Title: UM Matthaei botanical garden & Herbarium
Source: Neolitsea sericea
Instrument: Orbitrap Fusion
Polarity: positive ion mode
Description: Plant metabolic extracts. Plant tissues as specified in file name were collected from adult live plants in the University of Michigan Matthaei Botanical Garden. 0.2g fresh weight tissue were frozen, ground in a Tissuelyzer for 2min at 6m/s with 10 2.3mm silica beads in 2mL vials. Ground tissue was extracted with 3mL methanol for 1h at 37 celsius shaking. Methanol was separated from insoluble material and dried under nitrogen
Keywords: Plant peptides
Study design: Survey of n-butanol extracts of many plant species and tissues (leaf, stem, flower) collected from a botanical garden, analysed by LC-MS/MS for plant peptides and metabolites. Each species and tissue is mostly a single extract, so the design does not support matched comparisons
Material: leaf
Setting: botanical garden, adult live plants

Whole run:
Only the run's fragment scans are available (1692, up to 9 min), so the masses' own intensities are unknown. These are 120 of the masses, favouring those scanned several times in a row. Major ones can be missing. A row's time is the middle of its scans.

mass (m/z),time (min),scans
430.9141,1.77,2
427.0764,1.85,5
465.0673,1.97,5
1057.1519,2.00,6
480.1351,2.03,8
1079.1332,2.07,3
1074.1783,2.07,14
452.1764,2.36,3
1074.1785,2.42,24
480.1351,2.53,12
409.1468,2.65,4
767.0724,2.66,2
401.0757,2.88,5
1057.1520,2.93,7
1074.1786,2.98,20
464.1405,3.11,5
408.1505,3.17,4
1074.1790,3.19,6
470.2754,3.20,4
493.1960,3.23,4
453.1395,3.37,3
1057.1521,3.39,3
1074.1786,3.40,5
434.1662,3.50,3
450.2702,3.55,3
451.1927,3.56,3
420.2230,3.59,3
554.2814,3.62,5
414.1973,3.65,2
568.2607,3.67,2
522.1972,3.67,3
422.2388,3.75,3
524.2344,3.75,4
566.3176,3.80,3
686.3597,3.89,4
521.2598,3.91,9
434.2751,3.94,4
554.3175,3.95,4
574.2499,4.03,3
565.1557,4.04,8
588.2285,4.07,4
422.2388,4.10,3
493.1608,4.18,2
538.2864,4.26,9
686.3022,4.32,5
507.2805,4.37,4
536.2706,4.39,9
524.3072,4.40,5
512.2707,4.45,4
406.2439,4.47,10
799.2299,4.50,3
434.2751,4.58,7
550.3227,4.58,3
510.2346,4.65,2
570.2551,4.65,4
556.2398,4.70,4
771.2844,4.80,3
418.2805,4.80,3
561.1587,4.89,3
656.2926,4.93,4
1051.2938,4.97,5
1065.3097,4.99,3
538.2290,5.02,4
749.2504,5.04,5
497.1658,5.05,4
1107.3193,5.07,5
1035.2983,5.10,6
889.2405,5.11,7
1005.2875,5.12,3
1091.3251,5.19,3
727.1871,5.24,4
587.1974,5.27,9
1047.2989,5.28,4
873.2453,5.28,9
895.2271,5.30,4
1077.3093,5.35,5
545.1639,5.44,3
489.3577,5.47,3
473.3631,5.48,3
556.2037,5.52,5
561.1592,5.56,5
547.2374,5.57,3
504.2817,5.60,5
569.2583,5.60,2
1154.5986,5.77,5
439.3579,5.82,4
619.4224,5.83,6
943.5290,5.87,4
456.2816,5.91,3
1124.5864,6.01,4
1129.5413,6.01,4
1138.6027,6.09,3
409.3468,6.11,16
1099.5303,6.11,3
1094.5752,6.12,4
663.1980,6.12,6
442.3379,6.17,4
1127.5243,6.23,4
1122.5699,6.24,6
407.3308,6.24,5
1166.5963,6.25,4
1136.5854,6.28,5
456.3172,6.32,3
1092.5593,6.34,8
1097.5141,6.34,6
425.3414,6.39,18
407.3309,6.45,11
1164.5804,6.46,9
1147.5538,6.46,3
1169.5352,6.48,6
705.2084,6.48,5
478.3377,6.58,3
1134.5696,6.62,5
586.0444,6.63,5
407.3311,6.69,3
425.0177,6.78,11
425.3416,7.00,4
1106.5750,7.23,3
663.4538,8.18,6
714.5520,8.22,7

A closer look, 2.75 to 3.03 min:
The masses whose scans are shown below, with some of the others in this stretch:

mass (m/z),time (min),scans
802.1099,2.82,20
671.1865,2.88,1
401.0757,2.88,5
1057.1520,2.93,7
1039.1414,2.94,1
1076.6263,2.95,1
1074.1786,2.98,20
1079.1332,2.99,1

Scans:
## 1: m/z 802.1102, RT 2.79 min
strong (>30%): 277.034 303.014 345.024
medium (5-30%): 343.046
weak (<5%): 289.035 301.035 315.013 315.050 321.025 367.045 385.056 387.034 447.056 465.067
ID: Ion C34H28NO22+, likely [M+NH4]+ of C34H24O22; structure open.
Candidates for C34H24O22 [M+NH4]+, with the chance of each:
Pedunculagin, O=C1OCC2OC(O)C3OC(=O)c4cc(O)c(O)c(O)c4-c4c(cc(O)c(O)c4O)C(=O)OC3C2OC(=O)c2cc(O)c(O)c(O)c2-c2c1cc(O)c(O)c2O (0.53)
Casuariin, O=C1OCC(O)C(C2OC(=O)c3cc(O)c(O)c(O)c3-c3c(O)c(O)c(O)c4c3C(=O)OC2C4O)OC(=O)c2cc(O)c(O)c(O)c2-c2c1cc(O)c(O)c2O (0.08)
none of these (0.39)
Assigned peaks:
277.034 C13H9O7+
343.046 C17H11O8+
345.024 C16H9O9+
447.056 C20H15O12+

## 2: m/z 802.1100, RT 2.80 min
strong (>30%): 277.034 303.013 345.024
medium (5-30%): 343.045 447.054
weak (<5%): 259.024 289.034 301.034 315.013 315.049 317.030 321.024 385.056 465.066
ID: Ion C34H28NO22+, likely [M+NH4]+ of C34H24O22; structure open.
Candidates for C34H24O22 [M+NH4]+, with the chance of each:
Pedunculagin, O=C1OCC2OC(O)C3OC(=O)c4cc(O)c(O)c(O)c4-c4c(cc(O)c(O)c4O)C(=O)OC3C2OC(=O)c2cc(O)c(O)c(O)c2-c2c1cc(O)c(O)c2O (0.53)
Casuariin, O=C1OCC(O)C(C2OC(=O)c3cc(O)c(O)c(O)c3-c3c(O)c(O)c(O)c4c3C(=O)OC2C4O)OC(=O)c2cc(O)c(O)c(O)c2-c2c1cc(O)c(O)c2O (0.08)
none of these (0.39)
Assigned peaks:
277.034 C13H9O7+
289.034 C14H9O7+
301.034 C15H9O7+
321.024 C14H9O9+
343.045 C17H11O8+
345.024 C16H9O9+

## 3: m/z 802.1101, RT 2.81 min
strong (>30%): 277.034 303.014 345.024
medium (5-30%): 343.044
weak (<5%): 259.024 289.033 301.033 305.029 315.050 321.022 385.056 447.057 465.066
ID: Ion C34H28NO22+, likely [M+NH4]+ of C34H24O22; structure open. Likely class: Tannins.
Candidates for C34H24O22 [M+NH4]+, with the chance of each:
Pedunculagin, O=C1OCC2OC(O)C3OC(=O)c4cc(O)c(O)c(O)c4-c4c(cc(O)c(O)c4O)C(=O)OC3C2OC(=O)c2cc(O)c(O)c(O)c2-c2c1cc(O)c(O)c2O (0.53)
Casuariin, O=C1OCC(O)C(C2OC(=O)c3cc(O)c(O)c(O)c3-c3c(O)c(O)c(O)c4c3C(=O)OC2C4O)OC(=O)c2cc(O)c(O)c(O)c2-c2c1cc(O)c(O)c2O (0.08)
none of these (0.39)
Assigned peaks:
277.034 C13H9O7+
345.024 C16H9O9+
447.057 C20H15O12+

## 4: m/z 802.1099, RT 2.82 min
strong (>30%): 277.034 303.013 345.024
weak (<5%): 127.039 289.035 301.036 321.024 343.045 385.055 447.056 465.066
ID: Ion C34H28NO22+, likely [M+NH4]+ of C34H24O22; structure open.
Candidates for C34H24O22 [M+NH4]+, with the chance of each:
Pedunculagin, O=C1OCC2OC(O)C3OC(=O)c4cc(O)c(O)c(O)c4-c4c(cc(O)c(O)c4O)C(=O)OC3C2OC(=O)c2cc(O)c(O)c(O)c2-c2c1cc(O)c(O)c2O (0.53)
Casuariin, O=C1OCC(O)C(C2OC(=O)c3cc(O)c(O)c(O)c3-c3c(O)c(O)c(O)c4c3C(=O)OC2C4O)OC(=O)c2cc(O)c(O)c(O)c2-c2c1cc(O)c(O)c2O (0.08)
none of these (0.39)
Assigned peaks:
277.034 C13H9O7+
289.035 C14H9O7+
301.036 C15H9O7+
343.045 C17H11O8+
345.024 C16H9O9+

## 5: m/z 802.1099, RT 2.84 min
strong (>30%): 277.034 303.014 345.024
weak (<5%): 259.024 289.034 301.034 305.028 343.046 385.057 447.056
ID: Ion C34H28NO22+, likely [M+NH4]+ of C34H24O22; structure open.
Candidates for C34H24O22 [M+NH4]+, with the chance of each:
Pedunculagin, O=C1OCC2OC(O)C3OC(=O)c4cc(O)c(O)c(O)c4-c4c(cc(O)c(O)c4O)C(=O)OC3C2OC(=O)c2cc(O)c(O)c(O)c2-c2c1cc(O)c(O)c2O (0.53)
Casuariin, O=C1OCC(O)C(C2OC(=O)c3cc(O)c(O)c(O)c3-c3c(O)c(O)c(O)c4c3C(=O)OC2C4O)OC(=O)c2cc(O)c(O)c(O)c2-c2c1cc(O)c(O)c2O (0.08)
none of these (0.39)
Assigned peaks:
277.034 C13H9O7+
343.046 C17H11O8+
345.024 C16H9O9+

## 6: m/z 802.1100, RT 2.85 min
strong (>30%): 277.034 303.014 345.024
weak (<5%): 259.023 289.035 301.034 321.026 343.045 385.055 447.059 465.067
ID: Ion C34H28NO22+, likely [M+NH4]+ of C34H24O22; structure open.
Candidates for C34H24O22 [M+NH4]+, with the chance of each:
Pedunculagin, O=C1OCC2OC(O)C3OC(=O)c4cc(O)c(O)c(O)c4-c4c(cc(O)c(O)c4O)C(=O)OC3C2OC(=O)c2cc(O)c(O)c(O)c2-c2c1cc(O)c(O)c2O (0.53)
Casuariin, O=C1OCC(O)C(C2OC(=O)c3cc(O)c(O)c(O)c3-c3c(O)c(O)c(O)c4c3C(=O)OC2C4O)OC(=O)c2cc(O)c(O)c(O)c2-c2c1cc(O)c(O)c2O (0.08)
none of these (0.39)
Assigned peaks:
277.034 C13H9O7+
345.024 C16H9O9+

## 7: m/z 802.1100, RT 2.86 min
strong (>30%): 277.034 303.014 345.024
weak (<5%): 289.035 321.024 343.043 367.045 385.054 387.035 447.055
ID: Ion C34H28NO22+, likely [M+NH4]+ of C34H24O22; structure open.
Candidates for C34H24O22 [M+NH4]+, with the chance of each:
Pedunculagin, O=C1OCC2OC(O)C3OC(=O)c4cc(O)c(O)c(O)c4-c4c(cc(O)c(O)c4O)C(=O)OC3C2OC(=O)c2cc(O)c(O)c(O)c2-c2c1cc(O)c(O)c2O (0.53)
Casuariin, O=C1OCC(O)C(C2OC(=O)c3cc(O)c(O)c(O)c3-c3c(O)c(O)c(O)c4c3C(=O)OC2C4O)OC(=O)c2cc(O)c(O)c(O)c2-c2c1cc(O)c(O)c2O (0.08)
none of these (0.39)
Assigned peaks:
277.034 C13H9O7+
345.024 C16H9O9+

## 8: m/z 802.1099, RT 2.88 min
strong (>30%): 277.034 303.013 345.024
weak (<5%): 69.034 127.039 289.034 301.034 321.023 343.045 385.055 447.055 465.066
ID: Ion C34H28NO22+, likely [M+NH4]+ of C34H24O22; structure open.
Candidates for C34H24O22 [M+NH4]+, with the chance of each:
Pedunculagin, O=C1OCC2OC(O)C3OC(=O)c4cc(O)c(O)c(O)c4-c4c(cc(O)c(O)c4O)C(=O)OC3C2OC(=O)c2cc(O)c(O)c(O)c2-c2c1cc(O)c(O)c2O (0.53)
Casuariin, O=C1OCC(O)C(C2OC(=O)c3cc(O)c(O)c(O)c3-c3c(O)c(O)c(O)c4c3C(=O)OC2C4O)OC(=O)c2cc(O)c(O)c(O)c2-c2c1cc(O)c(O)c2O (0.08)
none of these (0.39)
Assigned peaks:
277.034 C13H9O7+
345.024 C16H9O9+

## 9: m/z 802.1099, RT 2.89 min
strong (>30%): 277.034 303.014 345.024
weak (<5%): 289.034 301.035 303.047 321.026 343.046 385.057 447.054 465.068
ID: Ion C34H28NO22+, likely [M+NH4]+ of C34H24O22; structure open. Likely class: Tannins.
Candidates for C34H24O22 [M+NH4]+, with the chance of each:
Pedunculagin, O=C1OCC2OC(O)C3OC(=O)c4cc(O)c(O)c(O)c4-c4c(cc(O)c(O)c4O)C(=O)OC3C2OC(=O)c2cc(O)c(O)c(O)c2-c2c1cc(O)c(O)c2O (0.53)
Casuariin, O=C1OCC(O)C(C2OC(=O)c3cc(O)c(O)c(O)c3-c3c(O)c(O)c(O)c4c3C(=O)OC2C4O)OC(=O)c2cc(O)c(O)c(O)c2-c2c1cc(O)c(O)c2O (0.08)
none of these (0.39)
Assigned peaks:
277.034 C13H9O7+
345.024 C16H9O9+

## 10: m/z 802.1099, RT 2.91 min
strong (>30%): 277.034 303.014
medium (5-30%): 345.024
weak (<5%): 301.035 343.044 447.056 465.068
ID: Ion C34H28NO22+, likely [M+NH4]+ of C34H24O22; structure open.
Candidates for C34H24O22 [M+NH4]+, with the chance of each:
Pedunculagin, O=C1OCC2OC(O)C3OC(=O)c4cc(O)c(O)c(O)c4-c4c(cc(O)c(O)c4O)C(=O)OC3C2OC(=O)c2cc(O)c(O)c(O)c2-c2c1cc(O)c(O)c2O (0.53)
Casuariin, O=C1OCC(O)C(C2OC(=O)c3cc(O)c(O)c(O)c3-c3c(O)c(O)c(O)c4c3C(=O)OC2C4O)OC(=O)c2cc(O)c(O)c(O)c2-c2c1cc(O)c(O)c2O (0.08)
none of these (0.39)
Assigned peaks:
277.034 C13H9O7+
345.024 C16H9O9+

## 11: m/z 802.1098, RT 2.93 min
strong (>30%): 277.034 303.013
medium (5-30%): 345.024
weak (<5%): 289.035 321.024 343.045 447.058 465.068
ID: Ion C34H28NO22+, likely [M+NH4]+ of C34H24O22; structure open. Likely class: Tannins.
Candidates for C34H24O22 [M+NH4]+, with the chance of each:
Pedunculagin, O=C1OCC2OC(O)C3OC(=O)c4cc(O)c(O)c(O)c4-c4c(cc(O)c(O)c4O)C(=O)OC3C2OC(=O)c2cc(O)c(O)c(O)c2-c2c1cc(O)c(O)c2O (0.53)
Casuariin, O=C1OCC(O)C(C2OC(=O)c3cc(O)c(O)c(O)c3-c3c(O)c(O)c(O)c4c3C(=O)OC2C4O)OC(=O)c2cc(O)c(O)c(O)c2-c2c1cc(O)c(O)c2O (0.08)
none of these (0.39)
Assigned peaks:
277.034 C13H9O7+
345.024 C16H9O9+

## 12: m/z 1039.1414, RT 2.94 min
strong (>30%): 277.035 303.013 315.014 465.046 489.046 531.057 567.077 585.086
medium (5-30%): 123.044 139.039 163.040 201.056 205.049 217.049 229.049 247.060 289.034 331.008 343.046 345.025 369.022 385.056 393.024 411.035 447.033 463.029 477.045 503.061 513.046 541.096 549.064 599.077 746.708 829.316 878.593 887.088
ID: [M+H-H2O]+ of C49H36O27; a weak lead is O=C1OCC2OC(c3c(O)cc(O)c4c3OC(c3ccc(O)c(O)c3)C(O)C4)C3OC(=O)c4cc(O)c(O)c(O)c4-c4c(cc(O)c(O)c4O)C(=O)OC3C2OC(=O)c2cc(O)c(O)c(O)c2-c2c1cc(O)c(O)c2O or something close to it.
Assigned peaks:
123.044 C7H7O2+
139.039 C7H7O3+
163.040 C9H7O3+
201.056 C12H9O3+
205.049 C11H9O4+
217.049 C12H9O4+
229.049 C13H9O4+
247.060 C13H11O5+
277.035 C13H9O7+
289.034 C14H9O7+
345.025 C16H9O9+
385.056 C19H13O9+
411.035 C20H11O10+
465.046 C23H13O11+
477.045 C24H13O11+
489.046 C25H13O11+
503.061 C26H15O11+

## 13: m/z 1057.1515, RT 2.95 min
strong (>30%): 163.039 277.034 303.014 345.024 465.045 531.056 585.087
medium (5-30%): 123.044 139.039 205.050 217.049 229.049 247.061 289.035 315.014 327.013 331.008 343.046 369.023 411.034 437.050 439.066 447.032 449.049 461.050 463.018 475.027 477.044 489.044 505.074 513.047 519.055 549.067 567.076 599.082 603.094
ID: Comes out with scan 12, and together they fit one molecule, C49H36O27, as [M+H-H2O]+ there and [M+H]+ here. From this scan alone: [M+H]+ of C49H36O27; a weak lead is O=C1OCC(O)C(C2OC(=O)c3cc(O)c(O)c(O)c3-c3c(O)c(O)c(O)c4c3C(=O)OC2C4c2c(O)cc(O)c3c2OC(c2ccc(O)c(O)c2)C(O)C3)OC(=O)c2cc(O)c(O)c(O)c2-c2c1cc(O)c(O)c2O or something close to it. Likely class: Tannins.
Candidates for C49H36O27 [M+H]+, with the chance of each:
O=C1OCC(O)C(C2OC(=O)c3cc(O)c(O)c(O)c3-c3c(O)c(O)c(O)c4c3C(=O)OC2C4c2c(O)cc(O)c3c2OC(c2ccc(O)c(O)c2)C(O)C3)OC(=O)c2cc(O)c(O)c(O)c2-c2c1cc(O)c(O)c2O (0.15)
O=C1OCC(O)C(C2OC(=O)c3cc(O)c(O)c(O)c3-c3c(O)c(O)c(O)c4c3C(=O)OC2C4c2c(O)cc3c(c2O)CC(O)C(c2ccc(O)c(O)c2)O3)OC(=O)c2cc(O)c(O)c(O)c2-c2c1cc(O)c(O)c2O (0.06)
none of these (0.79)
Assigned peaks:
123.044 C7H7O2+
139.039 C7H7O3+
163.039 C9H7O3+
205.050 C11H9O4+
217.049 C12H9O4+
229.049 C13H9O4+
247.061 C13H11O5+
277.034 C13H9O7+
289.035 C14H9O7+
343.046 C17H11O8+
345.024 C16H9O9+
411.034 C20H11O10+
437.050 C22H13O10+
439.066 C22H15O10+
449.049 C23H13O10+
461.050 C24H13O10+
465.045 C23H13O11+
519.055 C26H15O12+
585.087 C27H21O15+
599.082 C31H19O13+
603.094 C34H19O11+

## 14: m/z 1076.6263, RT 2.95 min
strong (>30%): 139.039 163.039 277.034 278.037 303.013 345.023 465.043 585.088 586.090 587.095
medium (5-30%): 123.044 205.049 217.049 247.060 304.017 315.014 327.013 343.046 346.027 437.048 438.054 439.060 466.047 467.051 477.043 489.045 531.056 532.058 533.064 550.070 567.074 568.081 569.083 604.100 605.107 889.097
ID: By mass alone: 139.039 C7H7O3+, 123.044 C7H7O2+.

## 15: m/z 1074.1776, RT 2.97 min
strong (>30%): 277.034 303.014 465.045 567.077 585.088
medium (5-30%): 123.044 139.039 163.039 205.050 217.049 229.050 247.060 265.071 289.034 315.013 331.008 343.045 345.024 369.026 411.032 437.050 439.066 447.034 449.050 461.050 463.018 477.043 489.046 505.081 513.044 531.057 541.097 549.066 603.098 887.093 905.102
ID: Appears at about the same time as scan 12, and the two masses fit one molecule, C49H36O27, as [M+H-H2O]+ there and [M+NH4]+ here. That would make the ion C49H40NO27+.
Assigned peaks:
123.044 C7H7O2+
139.039 C7H7O3+
163.039 C9H7O3+
205.050 C11H9O4+
217.049 C12H9O4+
229.050 C13H9O4+
247.060 C13H11O5+
265.071 C13H13O6+
277.034 C13H9O7+
289.034 C14H9O7+
343.045 C17H11O8+
345.024 C16H9O9+
437.050 C22H13O10+
439.066 C22H15O10+
449.050 C23H13O10+
461.050 C24H13O10+
489.046 C25H13O11+
603.098 C27H23O16+
887.093 C41H27O23+ (C8H13NO4 lost)
905.102 C41H29O24+ (C8H11NO3 lost)

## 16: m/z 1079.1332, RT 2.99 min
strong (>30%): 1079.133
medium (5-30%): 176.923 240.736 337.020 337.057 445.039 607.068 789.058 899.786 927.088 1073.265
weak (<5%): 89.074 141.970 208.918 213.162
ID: Ion formula probably C49H36NaO27+.

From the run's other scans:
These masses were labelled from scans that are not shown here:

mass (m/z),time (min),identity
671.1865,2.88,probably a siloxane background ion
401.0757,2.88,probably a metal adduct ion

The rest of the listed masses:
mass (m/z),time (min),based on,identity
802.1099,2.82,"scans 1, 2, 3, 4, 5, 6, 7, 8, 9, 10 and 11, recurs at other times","probably C34H24O22 [M+NH4]+ (perhaps background, or a peak's tail)"
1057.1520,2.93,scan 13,"tentatively O=C1OCC(O)C(C2OC(=O)c3cc(O)c(O)c(O)c3-c3c(O)c(O)c(O)c4c3C(=O)OC2C4c2c(O)cc(O)c3c2OC(c2ccc(O)c(O)c2)C(O)C3)OC(=O)c2cc(O)c(O)c(O)c2-c2c1cc(O)c(O)c2O or an isomer, C49H36O27 [M+H]+"
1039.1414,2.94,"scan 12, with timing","tentatively O=C1OCC2OC(c3c(O)cc(O)c4c3OC(c3ccc(O)c(O)c3)C(O)C4)C3OC(=O)c4cc(O)c(O)c(O)c4-c4c(cc(O)c(O)c4O)C(=O)OC3C2OC(=O)c2cc(O)c(O)c(O)c2-c2c1cc(O)c(O)c2O or an isomer, C49H36O27 [M+H-H2O]+, though it may just be [M+H-H2O]+ of the molecule that gives 1057.1520 (C49H36O27)"
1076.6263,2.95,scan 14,unknown
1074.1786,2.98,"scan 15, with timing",probably [M+NH4]+ of the molecule that gives 1057.1520 (C49H36O27)
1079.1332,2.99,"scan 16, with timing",probably [M+Na]+ of the molecule that gives 1057.1520 (C49H36O27)

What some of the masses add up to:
- At 2.93 min, 3 masses probably come from one molecule, tentatively O=C1OCC(O)C(C2OC(=O)c3cc(O)c(O)c(O)c3-c3c(O)c(O)c(O)c4c3C(=O)OC2C4c2c(O)cc(O)c3c2OC(c2ccc(O)c(O)c2)C(O)C3)OC(=O)c2cc(O)c(O)c(O)c2-c2c1cc(O)c(O)c2O or an isomer (C49H36O27): 1057.1520 [M+H]+, 1079.1332 [M+Na]+ and 1074.1786 [M+NH4]+.